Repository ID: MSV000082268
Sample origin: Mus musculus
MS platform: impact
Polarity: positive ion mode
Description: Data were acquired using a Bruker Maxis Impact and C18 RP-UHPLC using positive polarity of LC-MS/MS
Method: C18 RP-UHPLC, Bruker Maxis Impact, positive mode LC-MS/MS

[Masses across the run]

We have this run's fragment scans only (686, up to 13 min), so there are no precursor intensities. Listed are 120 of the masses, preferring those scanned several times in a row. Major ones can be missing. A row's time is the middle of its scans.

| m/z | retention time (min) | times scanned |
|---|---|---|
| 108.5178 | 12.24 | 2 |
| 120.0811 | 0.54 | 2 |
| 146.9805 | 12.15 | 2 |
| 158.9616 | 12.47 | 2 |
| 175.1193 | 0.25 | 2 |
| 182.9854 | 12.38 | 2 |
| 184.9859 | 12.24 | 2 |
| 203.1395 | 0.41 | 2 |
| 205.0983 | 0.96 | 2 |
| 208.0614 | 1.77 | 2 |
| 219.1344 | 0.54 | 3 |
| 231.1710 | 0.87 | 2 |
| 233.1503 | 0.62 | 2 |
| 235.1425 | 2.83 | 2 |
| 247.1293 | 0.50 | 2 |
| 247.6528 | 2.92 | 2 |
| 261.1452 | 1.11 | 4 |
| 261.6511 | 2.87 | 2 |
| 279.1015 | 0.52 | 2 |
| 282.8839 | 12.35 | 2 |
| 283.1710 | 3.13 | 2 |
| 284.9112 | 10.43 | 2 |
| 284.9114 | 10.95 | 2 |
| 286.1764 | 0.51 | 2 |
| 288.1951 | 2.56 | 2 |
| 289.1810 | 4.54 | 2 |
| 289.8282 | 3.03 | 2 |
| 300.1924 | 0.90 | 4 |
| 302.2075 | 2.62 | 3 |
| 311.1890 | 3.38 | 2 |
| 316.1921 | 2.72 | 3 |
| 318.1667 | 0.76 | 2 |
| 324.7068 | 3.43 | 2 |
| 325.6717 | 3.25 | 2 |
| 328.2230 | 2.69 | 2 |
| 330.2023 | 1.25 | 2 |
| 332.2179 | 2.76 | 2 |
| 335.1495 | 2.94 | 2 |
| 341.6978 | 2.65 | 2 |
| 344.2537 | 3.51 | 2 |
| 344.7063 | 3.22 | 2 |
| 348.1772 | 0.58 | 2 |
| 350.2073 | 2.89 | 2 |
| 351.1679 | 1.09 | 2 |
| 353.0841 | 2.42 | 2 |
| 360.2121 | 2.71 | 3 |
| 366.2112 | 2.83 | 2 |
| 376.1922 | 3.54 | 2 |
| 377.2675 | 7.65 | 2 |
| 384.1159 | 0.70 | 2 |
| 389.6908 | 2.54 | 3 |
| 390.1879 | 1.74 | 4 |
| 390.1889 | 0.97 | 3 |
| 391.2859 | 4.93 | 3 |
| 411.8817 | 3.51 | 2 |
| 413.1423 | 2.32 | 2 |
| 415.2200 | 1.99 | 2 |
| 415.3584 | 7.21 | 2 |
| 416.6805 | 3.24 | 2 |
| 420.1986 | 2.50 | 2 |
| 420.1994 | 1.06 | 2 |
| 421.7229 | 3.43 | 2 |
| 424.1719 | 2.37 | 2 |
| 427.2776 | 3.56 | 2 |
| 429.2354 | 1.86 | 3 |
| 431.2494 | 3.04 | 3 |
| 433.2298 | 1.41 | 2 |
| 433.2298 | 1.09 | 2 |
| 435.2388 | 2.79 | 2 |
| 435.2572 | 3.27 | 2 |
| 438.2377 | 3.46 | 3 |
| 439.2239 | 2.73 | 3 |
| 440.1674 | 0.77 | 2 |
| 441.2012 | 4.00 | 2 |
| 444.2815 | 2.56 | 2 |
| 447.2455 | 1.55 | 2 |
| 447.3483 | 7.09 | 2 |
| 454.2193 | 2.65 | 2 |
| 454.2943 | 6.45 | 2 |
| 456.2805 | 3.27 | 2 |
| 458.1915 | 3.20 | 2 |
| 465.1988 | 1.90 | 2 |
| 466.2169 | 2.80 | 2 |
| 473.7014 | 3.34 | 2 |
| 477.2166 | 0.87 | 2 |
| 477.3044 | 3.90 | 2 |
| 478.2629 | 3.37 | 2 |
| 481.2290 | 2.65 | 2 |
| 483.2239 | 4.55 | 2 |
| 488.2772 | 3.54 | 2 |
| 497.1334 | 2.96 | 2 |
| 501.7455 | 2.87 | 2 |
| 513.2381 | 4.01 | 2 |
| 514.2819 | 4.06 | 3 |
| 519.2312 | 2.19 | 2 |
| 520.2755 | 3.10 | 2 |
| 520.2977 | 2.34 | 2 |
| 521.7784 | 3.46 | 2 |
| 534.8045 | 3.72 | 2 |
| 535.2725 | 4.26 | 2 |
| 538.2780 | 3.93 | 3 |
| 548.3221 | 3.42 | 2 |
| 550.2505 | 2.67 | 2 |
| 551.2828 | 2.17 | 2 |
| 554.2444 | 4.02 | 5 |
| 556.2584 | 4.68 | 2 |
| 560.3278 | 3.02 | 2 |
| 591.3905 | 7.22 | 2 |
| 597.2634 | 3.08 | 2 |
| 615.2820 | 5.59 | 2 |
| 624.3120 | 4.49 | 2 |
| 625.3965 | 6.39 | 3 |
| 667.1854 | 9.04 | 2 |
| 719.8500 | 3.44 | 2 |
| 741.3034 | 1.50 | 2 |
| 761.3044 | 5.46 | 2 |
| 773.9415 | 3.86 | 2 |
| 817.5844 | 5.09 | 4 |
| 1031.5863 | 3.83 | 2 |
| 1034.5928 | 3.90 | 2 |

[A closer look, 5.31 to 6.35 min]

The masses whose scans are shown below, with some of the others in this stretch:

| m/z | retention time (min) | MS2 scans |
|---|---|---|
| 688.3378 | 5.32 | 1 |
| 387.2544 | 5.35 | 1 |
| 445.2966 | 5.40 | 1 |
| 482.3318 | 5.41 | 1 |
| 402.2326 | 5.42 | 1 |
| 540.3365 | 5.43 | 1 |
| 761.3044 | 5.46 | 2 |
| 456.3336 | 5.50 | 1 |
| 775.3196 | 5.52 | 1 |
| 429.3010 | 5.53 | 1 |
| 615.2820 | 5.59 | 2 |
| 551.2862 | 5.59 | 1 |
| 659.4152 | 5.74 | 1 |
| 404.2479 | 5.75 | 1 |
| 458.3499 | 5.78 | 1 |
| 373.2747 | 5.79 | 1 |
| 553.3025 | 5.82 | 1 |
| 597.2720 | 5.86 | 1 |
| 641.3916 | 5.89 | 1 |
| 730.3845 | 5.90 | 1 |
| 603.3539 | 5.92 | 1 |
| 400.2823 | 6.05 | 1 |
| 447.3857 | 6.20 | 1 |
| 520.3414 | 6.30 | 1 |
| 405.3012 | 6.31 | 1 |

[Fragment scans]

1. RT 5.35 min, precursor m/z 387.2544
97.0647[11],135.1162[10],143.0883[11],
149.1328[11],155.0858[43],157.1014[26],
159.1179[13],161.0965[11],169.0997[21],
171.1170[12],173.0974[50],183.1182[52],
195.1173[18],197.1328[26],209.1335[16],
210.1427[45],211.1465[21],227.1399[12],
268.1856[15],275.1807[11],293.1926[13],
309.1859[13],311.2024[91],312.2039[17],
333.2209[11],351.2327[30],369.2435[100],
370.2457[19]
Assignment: Composition C24H35O4+; not identified further. Likely class: Steroids and steroid derivatives.
Structure candidates, most likely first:
12alpha-hydroxy-3-oxochola-4,6-dien-24-oate, CC(CCC(=O)O)C1CCC2C3C=CC4=CC(=O)CCC4(C)C3CC(O)C12C as [M+H]+ (30%)
7alpha,12alpha-dihydroxy-3-oxochol-4-en-24-oate, CC(CCC(=O)O)C1CCC2C3C(O)CC4=CC(=O)CCC4(C)C3CC(O)C12C as [M+H-H2O]+ (5%)
none of these (65%)
Fragment ions:
97.0647: C6H9O+
135.1162: C10H15+
149.1328: C11H17+
155.0858: C12H11+
157.1014: C12H13+
159.1179: C12H15+
161.0965: C11H13O+
171.1170: C13H15+
173.0974: C12H13O+
183.1182: C14H15+
195.1173: C15H15+
197.1328: C15H17+
209.1335: C16H17+
275.1807: C21H23+
293.1926: C21H25O+
309.1859: C21H25O2+
311.2024: C21H27O2+ (C3H8O2 lost)
333.2209: C24H29O+ (3 H2O lost)
351.2327: C24H31O2+ (2 H2O lost)
369.2435: C24H33O3+ (H2O lost)

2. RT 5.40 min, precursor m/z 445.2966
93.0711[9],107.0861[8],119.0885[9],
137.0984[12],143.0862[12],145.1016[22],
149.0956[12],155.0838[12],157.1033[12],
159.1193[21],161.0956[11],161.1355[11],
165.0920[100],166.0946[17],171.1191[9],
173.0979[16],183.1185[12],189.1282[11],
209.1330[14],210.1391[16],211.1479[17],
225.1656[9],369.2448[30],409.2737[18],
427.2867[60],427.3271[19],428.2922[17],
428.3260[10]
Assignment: Composition C27H41O5+; not identified further.
Fragment ions:
93.0711: C7H9+
107.0861: C8H11+
143.0862: C11H11+
145.1016: C11H13+
149.0956: C10H13O+
161.0956: C11H13O+
165.0920: C10H13O2+
183.1185: C14H15+
189.1282: C13H17O+
209.1330: C16H17+
211.1479: C16H19+
225.1656: C17H21+
369.2448: C24H33O3+ (C3H8O2 lost)
409.2737: C27H37O3+ (2 H2O lost)
427.2867: C27H39O4+ (H2O lost)

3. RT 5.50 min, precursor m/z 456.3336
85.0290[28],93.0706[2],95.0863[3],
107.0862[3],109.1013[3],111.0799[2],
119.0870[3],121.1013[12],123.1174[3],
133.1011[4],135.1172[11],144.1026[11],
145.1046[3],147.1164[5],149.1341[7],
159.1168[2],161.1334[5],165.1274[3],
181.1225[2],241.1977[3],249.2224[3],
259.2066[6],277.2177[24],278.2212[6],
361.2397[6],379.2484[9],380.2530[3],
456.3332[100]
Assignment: Fragments are those of a acylcarnitine. Mass fits CAR 18:2;O2, C25H45NO6, as [M+H]+. Only the carbons, unsaturation and extra oxygens of the chain are known.
Fragment ions:
85.0290: C4H5O2+
93.0706: C7H9+
95.0863: C7H11+
107.0862: C8H11+
109.1013: C8H13+
111.0799: C7H11O+
121.1013: C9H13+
123.1174: C9H15+
133.1011: C10H13+
135.1172: C10H15+
144.1026: C7H14NO2+
147.1164: C11H15+
159.1168: C12H15+
161.1334: C12H17+
165.1274: C11H17O+
181.1225: C11H17O2+
249.2224: C17H29O+
277.2177: C18H29O2+
361.2397: C22H33O4+
379.2484: C22H35O5+
456.3332: precursor

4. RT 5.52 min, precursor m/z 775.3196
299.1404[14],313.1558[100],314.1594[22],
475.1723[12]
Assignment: C40H47N4O12+; most likely C40H46N4O12 as [M+H]+. No structure assigned. Likely class: Tetrapyrroles and derivatives.
Fragment ions:
299.1404: C17H19N2O3+
313.1558: C18H21N2O3+
475.1723: C23H27N2O9+

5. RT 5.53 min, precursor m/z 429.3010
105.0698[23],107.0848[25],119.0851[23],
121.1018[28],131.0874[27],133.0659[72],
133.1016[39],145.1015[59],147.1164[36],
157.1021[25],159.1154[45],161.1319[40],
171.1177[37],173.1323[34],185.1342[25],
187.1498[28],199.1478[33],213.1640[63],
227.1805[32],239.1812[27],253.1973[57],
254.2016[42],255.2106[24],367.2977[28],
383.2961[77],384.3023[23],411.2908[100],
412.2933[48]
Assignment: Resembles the [M+H-2H2O]+ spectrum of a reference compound (COC(=O)C(C)=CCCC(C)C1CCC2C3C(O)CC4CC(O)CCC4(C)C3CC(O)C12C, m/z 427.3207); the precursor differs by +O -CH2. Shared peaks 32, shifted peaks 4. Ion formula C27H41O4+. Treat the relationship as a lead only.
Fragment ions:
105.0698: C8H9+
107.0848: C8H11+
119.0851: C9H11+
121.1018: C9H13+
133.0659: C9H9O+
133.1016: C10H13+
145.1015: C11H13+
147.1164: C11H15+
157.1021: C12H13+
161.1319: C12H17+
171.1177: C13H15+
173.1323: C13H17+
185.1342: C14H17+
187.1498: C14H19+
199.1478: C15H19+
213.1640: C16H21+
227.1805: C17H23+
239.1812: C18H23+
253.1973: C19H25+
255.2106: C19H27+
411.2908: C27H39O3+ (H2O lost)

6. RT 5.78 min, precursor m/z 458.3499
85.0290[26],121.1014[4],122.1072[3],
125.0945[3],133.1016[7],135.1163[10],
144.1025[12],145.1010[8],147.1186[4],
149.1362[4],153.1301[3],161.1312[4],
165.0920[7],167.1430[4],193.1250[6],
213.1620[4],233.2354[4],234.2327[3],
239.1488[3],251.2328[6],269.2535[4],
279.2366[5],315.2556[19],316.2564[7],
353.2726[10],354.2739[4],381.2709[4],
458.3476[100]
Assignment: CAR 18:1;O2, C25H47NO6, [M+H]+; acylcarnitine by its class-specific fragments.
Fragment ions:
85.0290: C4H5O2+
121.1014: C9H13+
133.1016: C10H13+
135.1163: C10H15+
144.1025: C7H14NO2+
145.1010: C11H13+
165.0920: C10H13O2+
167.1430: C11H19O+
239.1488: C10H23O6+
315.2556: C18H35O4+
353.2726: C24H35NO+•
458.3476: precursor

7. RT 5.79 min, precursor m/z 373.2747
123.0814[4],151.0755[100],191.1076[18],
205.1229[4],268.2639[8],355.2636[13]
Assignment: Ion formula probably C24H37O3+.
Fragment ions:
123.0814: C8H11O+
151.0755: C9H11O2+
191.1076: C12H15O2+
205.1229: C13H17O2+
355.2636: C24H35O2+ (H2O lost)

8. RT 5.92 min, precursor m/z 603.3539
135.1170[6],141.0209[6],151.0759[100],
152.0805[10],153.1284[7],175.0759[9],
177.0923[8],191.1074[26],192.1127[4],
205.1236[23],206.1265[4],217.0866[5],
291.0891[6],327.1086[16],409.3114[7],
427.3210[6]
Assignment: Composition C34H51O9+; not identified further.
Fragment ions:
135.1170: C10H15+
151.0759: C9H11O2+
153.1284: C10H17O+
175.0759: C11H11O2+
177.0923: C11H13O2+
191.1074: C12H15O2+
205.1236: C13H17O2+
217.0866: C13H13O3+
327.1086: C15H19O8+
409.3114: C28H41O2+
427.3210: C28H43O3+

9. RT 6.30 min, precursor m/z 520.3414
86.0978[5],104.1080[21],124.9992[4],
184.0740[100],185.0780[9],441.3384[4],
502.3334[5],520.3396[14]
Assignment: [M+H]+ of LPC 18:2, C26H50NO7P (rule-based lipid annotation). Double-bond position and branching are not determined.
Fragment ions:
104.1080: C5H14NO+
124.9992: C2H6O4P+
184.0740: C5H15NO4P+
502.3334: C26H49NO6P+ (H2O lost)
520.3396: precursor

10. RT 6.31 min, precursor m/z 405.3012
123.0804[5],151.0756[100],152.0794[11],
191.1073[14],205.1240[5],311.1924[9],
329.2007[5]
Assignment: C25H41O4+; most likely C25H40O4 as [M+H]+. No structure assigned. Likely class: Prenol lipids.
Structure candidates for C25H40O4 [M+H]+, most likely first:
11'-Carboxy-gamma-chromanol, Cc1c(O)cc2c(c1C)OC(C)(CCCC(C)CCCC(C)CCC(=O)O)CC2 (54%)
none of these (46%)
Fragment ions:
123.0804: C8H11O+
151.0756: C9H11O2+
191.1073: C12H15O2+
205.1240: C13H17O2+

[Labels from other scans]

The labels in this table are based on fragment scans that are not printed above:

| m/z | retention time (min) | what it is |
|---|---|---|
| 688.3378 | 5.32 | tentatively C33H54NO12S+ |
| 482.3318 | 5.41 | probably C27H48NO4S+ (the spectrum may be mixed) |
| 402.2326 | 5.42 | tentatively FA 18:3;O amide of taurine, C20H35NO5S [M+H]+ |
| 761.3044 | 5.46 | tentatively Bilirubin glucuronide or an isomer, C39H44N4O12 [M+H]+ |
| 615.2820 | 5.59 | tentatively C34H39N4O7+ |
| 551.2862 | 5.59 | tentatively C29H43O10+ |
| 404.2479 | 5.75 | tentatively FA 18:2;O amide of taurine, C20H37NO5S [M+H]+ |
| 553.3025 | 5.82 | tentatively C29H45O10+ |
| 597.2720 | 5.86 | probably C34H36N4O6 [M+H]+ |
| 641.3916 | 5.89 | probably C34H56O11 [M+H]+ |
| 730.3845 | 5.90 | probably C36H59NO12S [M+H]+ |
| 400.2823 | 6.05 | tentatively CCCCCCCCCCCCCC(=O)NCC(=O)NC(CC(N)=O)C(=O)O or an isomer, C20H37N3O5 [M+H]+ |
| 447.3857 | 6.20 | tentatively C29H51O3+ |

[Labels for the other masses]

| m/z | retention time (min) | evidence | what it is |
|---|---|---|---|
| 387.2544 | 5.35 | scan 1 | C24H35O4+ |
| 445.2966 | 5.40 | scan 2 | C27H41O5+ |
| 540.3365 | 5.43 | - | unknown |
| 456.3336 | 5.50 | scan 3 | CAR 18:2;O2, C25H45NO6 [M+H]+ |
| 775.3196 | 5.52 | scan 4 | probably C40H46N4O12 [M+H]+ |
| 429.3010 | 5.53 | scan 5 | C27H41O4+ |
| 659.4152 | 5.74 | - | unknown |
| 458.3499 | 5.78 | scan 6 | CAR 18:1;O2, C25H47NO6 [M+H]+ |
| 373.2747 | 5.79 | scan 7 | tentatively C24H37O3+ |
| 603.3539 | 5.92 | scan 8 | C34H51O9+ |
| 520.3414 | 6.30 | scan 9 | LPC 18:2, C26H50NO7P [M+H]+ |
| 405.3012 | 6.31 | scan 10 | probably C25H40O4 [M+H]+ |